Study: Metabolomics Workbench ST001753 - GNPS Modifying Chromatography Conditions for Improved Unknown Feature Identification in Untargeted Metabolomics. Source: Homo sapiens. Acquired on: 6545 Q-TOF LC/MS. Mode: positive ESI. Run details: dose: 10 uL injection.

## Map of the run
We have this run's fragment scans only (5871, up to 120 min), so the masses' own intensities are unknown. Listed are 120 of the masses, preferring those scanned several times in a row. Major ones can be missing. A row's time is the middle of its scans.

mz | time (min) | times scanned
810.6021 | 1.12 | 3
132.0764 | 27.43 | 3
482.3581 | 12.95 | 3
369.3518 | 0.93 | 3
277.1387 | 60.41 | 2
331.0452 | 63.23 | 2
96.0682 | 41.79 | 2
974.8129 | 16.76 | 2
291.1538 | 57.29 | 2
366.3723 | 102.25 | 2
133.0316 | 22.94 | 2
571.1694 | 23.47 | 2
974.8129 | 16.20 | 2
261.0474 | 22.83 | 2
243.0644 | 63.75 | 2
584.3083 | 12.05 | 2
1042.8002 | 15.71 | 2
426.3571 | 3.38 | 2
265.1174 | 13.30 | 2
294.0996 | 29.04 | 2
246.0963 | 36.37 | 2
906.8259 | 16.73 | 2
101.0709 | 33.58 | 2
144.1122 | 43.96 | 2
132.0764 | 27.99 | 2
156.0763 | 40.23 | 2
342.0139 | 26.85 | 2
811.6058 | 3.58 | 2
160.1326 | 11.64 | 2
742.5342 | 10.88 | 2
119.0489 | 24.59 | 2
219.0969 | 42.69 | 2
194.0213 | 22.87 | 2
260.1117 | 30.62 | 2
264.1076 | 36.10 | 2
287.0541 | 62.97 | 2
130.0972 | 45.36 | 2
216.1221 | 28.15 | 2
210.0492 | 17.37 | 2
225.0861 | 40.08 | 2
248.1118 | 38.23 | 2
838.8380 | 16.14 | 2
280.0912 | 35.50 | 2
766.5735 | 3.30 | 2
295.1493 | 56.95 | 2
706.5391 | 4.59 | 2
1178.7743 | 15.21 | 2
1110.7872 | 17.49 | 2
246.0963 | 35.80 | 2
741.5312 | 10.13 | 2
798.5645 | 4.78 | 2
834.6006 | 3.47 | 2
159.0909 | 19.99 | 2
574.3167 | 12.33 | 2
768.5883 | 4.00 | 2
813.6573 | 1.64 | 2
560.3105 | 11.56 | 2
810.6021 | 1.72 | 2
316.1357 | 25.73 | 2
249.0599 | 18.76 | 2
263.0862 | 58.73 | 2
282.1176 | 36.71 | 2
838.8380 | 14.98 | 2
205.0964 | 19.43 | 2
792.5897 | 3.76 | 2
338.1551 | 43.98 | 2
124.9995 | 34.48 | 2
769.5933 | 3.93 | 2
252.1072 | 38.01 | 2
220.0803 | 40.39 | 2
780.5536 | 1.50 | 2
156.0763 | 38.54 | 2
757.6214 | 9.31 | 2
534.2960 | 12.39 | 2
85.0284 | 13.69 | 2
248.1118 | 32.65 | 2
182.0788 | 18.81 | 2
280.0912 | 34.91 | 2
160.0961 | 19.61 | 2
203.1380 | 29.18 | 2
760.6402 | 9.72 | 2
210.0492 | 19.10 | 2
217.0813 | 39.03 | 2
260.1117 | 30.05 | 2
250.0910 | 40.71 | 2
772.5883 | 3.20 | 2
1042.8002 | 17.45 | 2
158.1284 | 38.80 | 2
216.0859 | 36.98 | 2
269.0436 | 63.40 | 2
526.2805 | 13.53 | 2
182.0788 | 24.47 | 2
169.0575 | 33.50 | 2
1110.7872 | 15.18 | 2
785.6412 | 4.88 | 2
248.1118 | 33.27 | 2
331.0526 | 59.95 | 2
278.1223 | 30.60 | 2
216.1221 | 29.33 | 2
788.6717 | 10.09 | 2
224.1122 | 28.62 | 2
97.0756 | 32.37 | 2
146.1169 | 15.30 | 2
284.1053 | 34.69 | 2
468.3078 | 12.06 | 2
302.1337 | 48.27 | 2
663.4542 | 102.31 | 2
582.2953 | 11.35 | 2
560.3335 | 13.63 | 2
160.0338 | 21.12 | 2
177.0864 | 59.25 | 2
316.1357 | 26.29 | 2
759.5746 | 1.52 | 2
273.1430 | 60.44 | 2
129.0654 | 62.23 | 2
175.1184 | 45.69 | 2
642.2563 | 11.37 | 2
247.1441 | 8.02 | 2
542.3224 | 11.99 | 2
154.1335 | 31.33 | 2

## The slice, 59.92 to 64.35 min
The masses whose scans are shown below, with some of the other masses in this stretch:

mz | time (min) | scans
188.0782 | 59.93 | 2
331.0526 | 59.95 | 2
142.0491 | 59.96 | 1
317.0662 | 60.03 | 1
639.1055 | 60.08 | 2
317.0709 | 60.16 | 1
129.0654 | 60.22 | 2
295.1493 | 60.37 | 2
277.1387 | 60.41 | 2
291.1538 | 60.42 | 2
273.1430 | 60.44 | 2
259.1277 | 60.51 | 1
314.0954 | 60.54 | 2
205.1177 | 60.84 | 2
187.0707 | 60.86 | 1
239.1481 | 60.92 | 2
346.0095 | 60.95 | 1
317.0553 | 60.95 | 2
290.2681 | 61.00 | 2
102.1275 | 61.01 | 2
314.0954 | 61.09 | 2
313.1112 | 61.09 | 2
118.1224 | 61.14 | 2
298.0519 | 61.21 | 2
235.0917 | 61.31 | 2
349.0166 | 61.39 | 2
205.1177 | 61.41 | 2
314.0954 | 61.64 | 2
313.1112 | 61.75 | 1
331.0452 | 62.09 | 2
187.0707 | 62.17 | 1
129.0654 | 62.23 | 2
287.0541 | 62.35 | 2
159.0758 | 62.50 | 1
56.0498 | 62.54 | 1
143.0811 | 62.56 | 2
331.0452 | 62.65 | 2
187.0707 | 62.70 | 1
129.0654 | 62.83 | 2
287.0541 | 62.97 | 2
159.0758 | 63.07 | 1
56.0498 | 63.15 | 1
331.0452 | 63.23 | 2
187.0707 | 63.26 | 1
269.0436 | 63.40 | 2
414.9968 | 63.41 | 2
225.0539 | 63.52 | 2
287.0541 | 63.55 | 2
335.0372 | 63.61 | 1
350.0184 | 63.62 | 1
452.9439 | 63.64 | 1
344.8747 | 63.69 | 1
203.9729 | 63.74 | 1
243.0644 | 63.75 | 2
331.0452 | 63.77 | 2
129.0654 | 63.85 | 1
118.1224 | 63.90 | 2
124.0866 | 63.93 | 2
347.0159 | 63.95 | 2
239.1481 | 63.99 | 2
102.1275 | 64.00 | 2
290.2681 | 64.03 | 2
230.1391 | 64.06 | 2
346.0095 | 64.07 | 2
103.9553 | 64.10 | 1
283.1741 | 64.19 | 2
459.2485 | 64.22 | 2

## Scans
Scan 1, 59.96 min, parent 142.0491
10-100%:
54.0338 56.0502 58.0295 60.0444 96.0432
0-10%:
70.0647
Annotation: Fragment formulas: 96.0432 C5H6NO+, 56.0502 C3H6N+. Ion C6H8NO3+, likely [M+H]+ of C6H7NO3; structure open. Confidence 0.83.

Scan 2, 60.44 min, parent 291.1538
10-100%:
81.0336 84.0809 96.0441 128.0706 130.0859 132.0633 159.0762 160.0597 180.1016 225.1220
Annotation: Fragments: 225.1220 C11H17N2O3+, 130.0859 C6H12NO2+, 128.0706 C6H10NO2+, 84.0809 C5H10N+. The ion is C12H23N2O6+. Confidence 0.97.

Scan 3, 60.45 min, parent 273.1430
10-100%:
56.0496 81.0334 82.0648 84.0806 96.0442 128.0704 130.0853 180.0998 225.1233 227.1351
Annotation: Assigned product ions: 225.1233 C11H17N2O3+, 128.0704 C6H10NO2+, 96.0442 C5H6NO+, 84.0806 C5H10N+, 82.0648 C5H8N+, 56.0496 C3H6N+. The ion is C12H21N2O5+. Confidence 0.99. Likely class: Carboxylic acids and derivatives.

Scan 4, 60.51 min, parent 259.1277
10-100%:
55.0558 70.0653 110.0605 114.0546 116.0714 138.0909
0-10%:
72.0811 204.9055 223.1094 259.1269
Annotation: Assigned product ions: 138.0909 C8H12NO+, 116.0714 C5H10NO2+, 114.0546 C5H8NO2+, 70.0653 C4H8N+. Ion C11H19N2O5+, likely [M+H]+ of C11H18N2O5; structure open. Confidence 0.96. Likely class: Carboxylic acids and derivatives.

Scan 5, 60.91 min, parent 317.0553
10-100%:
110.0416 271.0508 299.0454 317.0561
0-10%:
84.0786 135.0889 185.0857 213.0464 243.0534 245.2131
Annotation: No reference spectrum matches. Tentative formulas, best first: C10H13N4O6S+ 0.09. Mass differences fit H2O to 299.0454, CH2O2 to 271.0508.

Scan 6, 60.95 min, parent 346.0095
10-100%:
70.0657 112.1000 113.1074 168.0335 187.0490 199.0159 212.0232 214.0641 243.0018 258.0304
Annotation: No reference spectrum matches. No formula scored well. Fragments with one fitting formula: 113.1074 C6H13N2+, 70.0657 C4H8N+. Often a marker: 70.0657 (proline immonium); isomers are possible.

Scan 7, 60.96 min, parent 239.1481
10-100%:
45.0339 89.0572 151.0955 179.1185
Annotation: Ion C10H23O6+, likely [M+H]+ of C10H22O6; structure open. A better scan would help confirm this. Confidence 0.85.
Ranked candidates for C10H22O6 [M+H]+:
- pentaethylene glycol, OCCOCCOCCOCCOCCO, p=46%
- other, p=54%

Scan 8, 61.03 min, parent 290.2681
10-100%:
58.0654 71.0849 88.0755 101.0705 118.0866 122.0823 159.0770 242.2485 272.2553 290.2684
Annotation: Fragments: 242.2485 C15H32NO+, 118.0866 C5H12NO2+, 58.0654 C3H8N+. [M+H]+ of C16H35NO3; a weak lead is N,N-bis(2-hydroxyethyl)dodecan-1-amine oxide, CCCCCCCCCCCC[N+]([O-])(CCO)CCO or something close to it. Confidence 0.54.

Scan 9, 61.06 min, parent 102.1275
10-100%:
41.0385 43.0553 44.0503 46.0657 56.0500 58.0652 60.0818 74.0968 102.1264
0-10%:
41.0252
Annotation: Peaks explained: 74.0968 C4H12N+, 58.0652 C3H8N+, 46.0657 C2H8N+, 44.0503 C2H6N+. Ion C6H16N+, likely [M+H]+ of C6H15N; structure open. Confidence 0.90. Likely class: Organonitrogen compounds.
Ranked candidates for C6H15N [M+H]+:
- hexylamine, CCCCCCN, p=15%
- Dipropylamine, CCCNCCC, p=4%
- other, p=81%

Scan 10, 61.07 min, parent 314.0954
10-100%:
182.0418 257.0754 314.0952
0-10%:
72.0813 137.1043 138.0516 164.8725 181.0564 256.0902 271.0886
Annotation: Fragment formulas: 256.0902 C8H15N3NaO5+, 137.1043 C6H14N2Na+, 72.0813 C4H10N+. [M+Na]+ of C10H17N3O7; best candidate, uncertain: NC(=O)CN(CCN(CC(=O)O)CC(=O)O)CC(=O)O. Confidence 0.51. Likely class: Carboxylic acids and derivatives.
Ranked candidates for C10H17N3O7 [M+Na]+:
- NC(=O)CN(CCN(CC(=O)O)CC(=O)O)CC(=O)O, p=51%
- O=C(O)CNC(=O)CNCCN(CC(=O)O)CC(=O)O (in silico), p=4%
- other, p=45%

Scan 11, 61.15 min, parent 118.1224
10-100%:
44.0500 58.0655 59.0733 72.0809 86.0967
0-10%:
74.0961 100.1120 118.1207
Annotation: Fragment formulas: 86.0967 C5H12N+, 72.0809 C4H10N+, 58.0655 C3H8N+, 44.0500 C2H6N+. [M+H]+ of C6H15NO, probably N,N-Diethylethanolamine, CCN(CC)CCO. Confidence 0.79. Likely class: Organonitrogen compounds.
Ranked candidates for C6H15NO [M+H]+:
- N,N-Diethylethanolamine, CCN(CC)CCO, p=79%
- other, p=21%

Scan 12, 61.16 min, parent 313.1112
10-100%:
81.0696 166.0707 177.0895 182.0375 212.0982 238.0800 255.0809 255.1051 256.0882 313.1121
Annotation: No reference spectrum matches. No formula scored well. Mass differences fit C2H5NO2 to 238.0800. Fragments with one fitting formula: 81.0696 C6H9+.

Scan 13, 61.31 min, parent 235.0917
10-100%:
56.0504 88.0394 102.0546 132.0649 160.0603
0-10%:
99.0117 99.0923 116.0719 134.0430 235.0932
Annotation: Assigned product ions: 132.0649 C5H10NO3+, 102.0546 C4H8NO2+, 56.0504 C3H6N+. Ion C8H15N2O6+, likely [M+H]+ of C8H14N2O6; structure open. Confidence 0.96. Likely class: Carboxylic acids and derivatives.
Ranked candidates for C8H14N2O6 [M+H]+:
- Ethylenediaminetriacetic acid, O=C(O)CNCCN(CC(=O)O)CC(=O)O, p=54%
- other, p=46%

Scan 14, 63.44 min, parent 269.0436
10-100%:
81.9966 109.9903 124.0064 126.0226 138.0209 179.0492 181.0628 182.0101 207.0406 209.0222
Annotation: Ion formula probably C15H9O5+. A better scan would help confirm this. Some main peaks are unassigned, so the spectrum may be mixed.

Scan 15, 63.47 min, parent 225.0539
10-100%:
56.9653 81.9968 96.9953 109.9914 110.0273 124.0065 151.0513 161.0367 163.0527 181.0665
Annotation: Probably not a sample metabolite as such: calcium adduct ion, CaC8H13N2O3+. Confidence 0.73.

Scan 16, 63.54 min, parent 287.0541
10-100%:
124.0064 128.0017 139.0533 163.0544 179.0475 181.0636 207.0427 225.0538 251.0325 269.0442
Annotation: Ion formula probably C15H11O6+. A better scan would help confirm this. Confidence 0.78.

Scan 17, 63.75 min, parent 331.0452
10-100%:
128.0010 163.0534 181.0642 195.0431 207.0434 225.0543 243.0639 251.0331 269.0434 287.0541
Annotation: Probably not a sample metabolite as such: calcium adduct ion, CaC10H15N2O8+. Confidence 0.79.

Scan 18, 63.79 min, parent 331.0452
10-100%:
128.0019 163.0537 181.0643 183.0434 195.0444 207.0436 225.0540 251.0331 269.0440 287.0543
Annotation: Probably not a sample metabolite as such: calcium adduct ion, CaC10H15N2O8+. Confidence 0.79.

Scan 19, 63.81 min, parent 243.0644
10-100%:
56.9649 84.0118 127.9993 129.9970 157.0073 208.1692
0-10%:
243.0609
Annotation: Probably not a sample metabolite as such: calcium adduct ion, CaC8H15N2O4+. A better scan would help confirm this. Confidence 0.81.

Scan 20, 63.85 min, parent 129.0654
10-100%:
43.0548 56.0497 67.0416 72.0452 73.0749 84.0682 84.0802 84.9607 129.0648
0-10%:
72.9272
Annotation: Assigned ions: 73.0749 C3H9N2+, 72.0452 C3H6NO+, 56.0497 C3H6N+, 43.0548 C3H7+. Ion C5H9N2O2+, likely [M+H]+ of C5H8N2O2; structure open. Confidence 0.94.

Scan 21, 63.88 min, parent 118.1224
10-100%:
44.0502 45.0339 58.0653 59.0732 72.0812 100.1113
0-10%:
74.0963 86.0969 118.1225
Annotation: Fragment formulas: 100.1113 C6H14N+, 86.0969 C5H12N+, 72.0812 C4H10N+, 58.0653 C3H8N+, 45.0339 C2H5O+, 44.0502 C2H6N+. [M+H]+ of C6H15NO, probably N,N-Diethylethanolamine, CCN(CC)CCO. Confidence 0.80. Likely class: Organonitrogen compounds.
Ranked candidates for C6H15NO [M+H]+:
- N,N-Diethylethanolamine, CCN(CC)CCO, p=80%
- other, p=20%

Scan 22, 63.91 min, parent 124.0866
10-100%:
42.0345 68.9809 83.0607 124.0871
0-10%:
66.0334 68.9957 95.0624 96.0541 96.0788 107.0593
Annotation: Fragment formulas: 83.0607 C4H7N2+, 42.0345 C2H4N+. The ion is C6H10N3+. Confidence 0.98.

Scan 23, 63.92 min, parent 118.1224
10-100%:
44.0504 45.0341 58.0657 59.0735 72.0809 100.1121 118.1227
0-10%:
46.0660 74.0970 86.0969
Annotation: Assigned ions: 58.0657 C3H8N+, 44.0504 C2H6N+. [M+H]+ of C6H15NO, probably N,N-Diethylethanolamine, CCN(CC)CCO. Confidence 0.80. Likely class: Organonitrogen compounds.
Ranked candidates for C6H15NO [M+H]+:
- N,N-Diethylethanolamine, CCN(CC)CCO, p=80%
- other, p=20%

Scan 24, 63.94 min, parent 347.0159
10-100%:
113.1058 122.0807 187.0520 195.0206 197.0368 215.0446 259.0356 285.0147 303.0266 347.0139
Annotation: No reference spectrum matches. No formula scored well. Mass differences fit CO2 to 303.0266. Fragments with one fitting formula: 122.0807 C4H12NO3+.

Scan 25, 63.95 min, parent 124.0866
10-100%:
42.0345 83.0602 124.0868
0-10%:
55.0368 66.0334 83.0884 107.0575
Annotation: Assigned product ions: 83.0602 C4H7N2+, 66.0334 C4H4N+, 42.0345 C2H4N+. The ion is C6H10N3+. Confidence 1.00.

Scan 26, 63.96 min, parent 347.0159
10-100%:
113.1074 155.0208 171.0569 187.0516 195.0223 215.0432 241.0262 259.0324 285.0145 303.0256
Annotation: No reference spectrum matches. No formula scored well. Mass differences fit CO2 to 303.0256. Fragments with one fitting formula: 113.1074 C6H13N2+.

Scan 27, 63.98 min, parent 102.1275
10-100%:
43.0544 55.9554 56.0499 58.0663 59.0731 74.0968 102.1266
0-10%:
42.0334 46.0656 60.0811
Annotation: Assigned ions: 74.0968 C4H12N+, 43.0544 C3H7+. Ion C6H16N+, likely [M+H]+ of C6H15N; structure open.

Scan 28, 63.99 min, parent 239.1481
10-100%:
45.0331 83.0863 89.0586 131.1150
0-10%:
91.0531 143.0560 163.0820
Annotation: Peaks explained: 83.0863 C6H11+, 45.0331 C2H5O+. [M+H]+ of C10H22O6; best candidate, uncertain: pentaethylene glycol, OCCOCCOCCOCCOCCO. Confidence 0.59. Likely class: Organooxygen compounds.
Ranked candidates for C10H22O6 [M+H]+:
- pentaethylene glycol, OCCOCCOCCOCCOCCO, p=59%
- other, p=41%

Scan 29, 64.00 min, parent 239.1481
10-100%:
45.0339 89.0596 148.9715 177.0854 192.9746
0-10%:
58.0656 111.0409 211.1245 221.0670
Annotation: [M+H]+ of C10H22O6; best candidate, uncertain: pentaethylene glycol, OCCOCCOCCOCCOCCO. Confidence 0.61. Likely class: Organooxygen compounds. A better scan would help confirm this.
Ranked candidates for C10H22O6 [M+H]+:
- pentaethylene glycol, OCCOCCOCCOCCOCCO, p=61%
- other, p=39%

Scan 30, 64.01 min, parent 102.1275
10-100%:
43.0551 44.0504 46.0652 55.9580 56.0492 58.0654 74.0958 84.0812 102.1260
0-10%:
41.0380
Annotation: Fragments: 58.0654 C3H8N+, 43.0551 C3H7+. The ion is C6H16N+. Confidence 0.99. Likely class: Organonitrogen compounds.

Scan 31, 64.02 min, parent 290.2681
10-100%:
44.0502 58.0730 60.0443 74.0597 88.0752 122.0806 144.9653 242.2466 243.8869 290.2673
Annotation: Assigned ions: 242.2466 C15H32NO+, 88.0752 C4H10NO+, 60.0443 C2H6NO+, 44.0502 C2H6N+. Ion formula probably C16H36NO3+. Confidence 0.81.

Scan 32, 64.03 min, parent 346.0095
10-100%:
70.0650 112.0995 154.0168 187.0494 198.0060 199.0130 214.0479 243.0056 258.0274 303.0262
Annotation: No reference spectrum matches. No formula scored well. Fragments with one fitting formula: 70.0650 C4H8N+. Often a marker: 70.0650 (proline immonium); isomers are possible.

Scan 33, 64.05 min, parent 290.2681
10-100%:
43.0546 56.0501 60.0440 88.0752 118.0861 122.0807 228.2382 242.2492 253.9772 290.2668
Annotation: Fragment formulas: 242.2492 C15H32NO+, 118.0861 C5H12NO2+, 88.0752 C4H10NO+. Ion C16H36NO3+, likely [M+H]+ of C16H35NO3; structure open. Confidence 0.86.
Ranked candidates:
- 16-hydroxypalmitic acid, O=C(O)CCCCCCCCCCCCCCCO as [M+NH4]+, p=10%
- N,N-bis(2-hydroxyethyl)dodecan-1-amine oxide, CCCCCCCCCCCC[N+]([O-])(CCO)CCO as [M+H]+, p=7%
- CCCCCCOCC(O)CNCC(CC)(CC)CO as [M+H]+, p=5%
- other, p=78%

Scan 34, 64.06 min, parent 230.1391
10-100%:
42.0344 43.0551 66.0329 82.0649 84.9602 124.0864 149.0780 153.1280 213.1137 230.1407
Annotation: The ion is C12H16N5+. Confidence 0.91. Likely class: Diazines. A better scan would help confirm this.

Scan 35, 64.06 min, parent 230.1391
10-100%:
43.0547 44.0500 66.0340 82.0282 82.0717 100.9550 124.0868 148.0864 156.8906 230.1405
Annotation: Ion C12H16N5+, likely [M+H]+ of C12H15N5; structure open. Confidence 0.86. Likely class: Diazines. A better scan would help confirm this.
Ranked candidates for C12H15N5 [M+H]+:
- Cc1cc(Nc2cc(C)nc(C)n2)nc(C)n1, p=17%
- Cc1cc(C)nc(Nc2nc(C)cc(C)n2)n1, p=15%
- other, p=68%

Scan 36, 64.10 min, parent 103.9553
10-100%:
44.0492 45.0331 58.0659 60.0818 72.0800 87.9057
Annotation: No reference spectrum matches. No formula scored well.

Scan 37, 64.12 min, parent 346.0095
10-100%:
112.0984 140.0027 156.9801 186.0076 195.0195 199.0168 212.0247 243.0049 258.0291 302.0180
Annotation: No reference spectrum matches. No formula scored well.

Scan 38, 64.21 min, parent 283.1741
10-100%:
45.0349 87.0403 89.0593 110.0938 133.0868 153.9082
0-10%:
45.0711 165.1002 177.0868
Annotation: [M+H]+ of C12H26O7, probably Hexaethylene glycol, OCCOCCOCCOCCOCCOCCO. Confidence 0.79. Likely class: Organooxygen compounds. A better scan would help confirm this.
Ranked candidates for C12H26O7 [M+H]+:
- Hexaethylene glycol, OCCOCCOCCOCCOCCOCCO, p=79%
- other, p=21%

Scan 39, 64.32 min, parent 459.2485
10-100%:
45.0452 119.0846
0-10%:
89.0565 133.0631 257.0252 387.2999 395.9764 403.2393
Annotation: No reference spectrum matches. Tentative formulas, best first: C26H36KN4O+ 0.67. The first would be C26H36N4O as [M+K]+.

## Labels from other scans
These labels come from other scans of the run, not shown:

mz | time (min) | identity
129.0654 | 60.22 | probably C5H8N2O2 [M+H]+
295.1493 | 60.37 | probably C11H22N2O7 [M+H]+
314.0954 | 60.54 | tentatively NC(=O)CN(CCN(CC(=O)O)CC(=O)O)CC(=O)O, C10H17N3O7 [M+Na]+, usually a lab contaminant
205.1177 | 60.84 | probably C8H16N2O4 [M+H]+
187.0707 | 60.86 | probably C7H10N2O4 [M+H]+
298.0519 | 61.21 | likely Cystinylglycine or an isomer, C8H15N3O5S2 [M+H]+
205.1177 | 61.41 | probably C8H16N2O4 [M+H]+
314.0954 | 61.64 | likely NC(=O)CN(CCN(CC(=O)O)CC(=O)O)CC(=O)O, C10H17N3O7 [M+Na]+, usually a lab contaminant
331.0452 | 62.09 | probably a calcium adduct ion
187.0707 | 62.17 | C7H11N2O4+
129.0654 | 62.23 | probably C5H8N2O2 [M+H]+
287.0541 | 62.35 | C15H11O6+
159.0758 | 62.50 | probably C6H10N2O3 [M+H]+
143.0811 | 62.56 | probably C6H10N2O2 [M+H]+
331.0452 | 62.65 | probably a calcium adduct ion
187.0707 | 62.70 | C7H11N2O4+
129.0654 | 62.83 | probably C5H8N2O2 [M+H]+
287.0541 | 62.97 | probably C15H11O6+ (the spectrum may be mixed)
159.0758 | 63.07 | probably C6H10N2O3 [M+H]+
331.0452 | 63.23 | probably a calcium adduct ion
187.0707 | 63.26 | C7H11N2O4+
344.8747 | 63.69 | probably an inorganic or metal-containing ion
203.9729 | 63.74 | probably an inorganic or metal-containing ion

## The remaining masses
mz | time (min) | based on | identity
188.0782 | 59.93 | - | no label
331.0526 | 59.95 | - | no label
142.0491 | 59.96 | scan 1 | probably C6H7NO3 [M+H]+
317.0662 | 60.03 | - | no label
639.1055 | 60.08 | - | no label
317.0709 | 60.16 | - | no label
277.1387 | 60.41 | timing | probably [M+H-H2O]+ of the molecule that gives 295.1493 (C11H22N2O7)
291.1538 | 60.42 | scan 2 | C12H23N2O6+
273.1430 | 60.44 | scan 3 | C12H21N2O5+
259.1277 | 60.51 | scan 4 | probably C11H18N2O5 [M+H]+
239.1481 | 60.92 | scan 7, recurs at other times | probably C10H22O6 [M+H]+ (perhaps background, or a peak's tail)
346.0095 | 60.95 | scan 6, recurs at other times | no label (perhaps background, or a peak's tail)
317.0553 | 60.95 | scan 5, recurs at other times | no label (perhaps background, or a peak's tail)
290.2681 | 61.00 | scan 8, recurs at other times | tentatively N,N-bis(2-hydroxyethyl)dodecan-1-amine oxide or an isomer, C16H35NO3 [M+H]+, usually a lab contaminant (perhaps background, or a peak's tail)
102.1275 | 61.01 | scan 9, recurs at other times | probably C6H15N [M+H]+ (perhaps background, or a peak's tail)
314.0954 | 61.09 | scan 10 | tentatively NC(=O)CN(CCN(CC(=O)O)CC(=O)O)CC(=O)O, C10H17N3O7 [M+Na]+, usually a lab contaminant
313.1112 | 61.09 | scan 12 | no label
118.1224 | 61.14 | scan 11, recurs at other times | likely N,N-Diethylethanolamine, C6H15NO [M+H]+, usually a lab contaminant (perhaps background, or a peak's tail)
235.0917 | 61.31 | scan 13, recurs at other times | probably C8H14N2O6 [M+H]+ (perhaps background, or a peak's tail)
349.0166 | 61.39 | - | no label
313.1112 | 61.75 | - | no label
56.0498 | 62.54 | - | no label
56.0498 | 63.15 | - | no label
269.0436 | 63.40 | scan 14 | tentatively C15H9O5+ (the spectrum may be mixed)
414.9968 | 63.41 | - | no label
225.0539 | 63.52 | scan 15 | probably a calcium adduct ion
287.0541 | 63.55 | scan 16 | tentatively C15H11O6+
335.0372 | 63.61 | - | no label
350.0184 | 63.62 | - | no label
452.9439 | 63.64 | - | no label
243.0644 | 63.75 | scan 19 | probably a calcium adduct ion
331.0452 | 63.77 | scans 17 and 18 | probably a calcium adduct ion
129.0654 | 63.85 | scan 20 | probably C5H8N2O2 [M+H]+
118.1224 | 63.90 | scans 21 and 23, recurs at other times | likely N,N-Diethylethanolamine, C6H15NO [M+H]+, usually a lab contaminant (perhaps background, or a peak's tail)
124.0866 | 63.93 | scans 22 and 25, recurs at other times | C6H10N3+ (perhaps background, or a peak's tail)
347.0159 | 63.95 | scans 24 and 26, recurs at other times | no label (perhaps background, or a peak's tail)
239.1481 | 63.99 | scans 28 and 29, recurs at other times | tentatively pentaethylene glycol, C10H22O6 [M+H]+, usually a lab contaminant (perhaps background, or a peak's tail)
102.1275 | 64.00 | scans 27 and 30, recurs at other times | probably C6H15N [M+H]+ (perhaps background, or a peak's tail)
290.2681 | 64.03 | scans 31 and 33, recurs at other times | probably C16H35NO3 [M+H]+ (perhaps background, or a peak's tail)
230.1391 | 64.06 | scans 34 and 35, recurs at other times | probably C12H15N5 [M+H]+ (perhaps background, or a peak's tail)
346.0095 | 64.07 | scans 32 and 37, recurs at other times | no label (perhaps background, or a peak's tail)
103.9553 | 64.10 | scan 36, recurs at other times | no label (perhaps background, or a peak's tail)
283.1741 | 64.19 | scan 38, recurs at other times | likely Hexaethylene glycol, C12H26O7 [M+H]+, usually a lab contaminant (perhaps background, or a peak's tail)
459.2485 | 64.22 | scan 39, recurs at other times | no label (perhaps background, or a peak's tail)

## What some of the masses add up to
- At 60.37 min, 2 masses probably come from one molecule, C11H22N2O7: 295.1493 [M+H]+ and 277.1387 [M+H-H2O]+.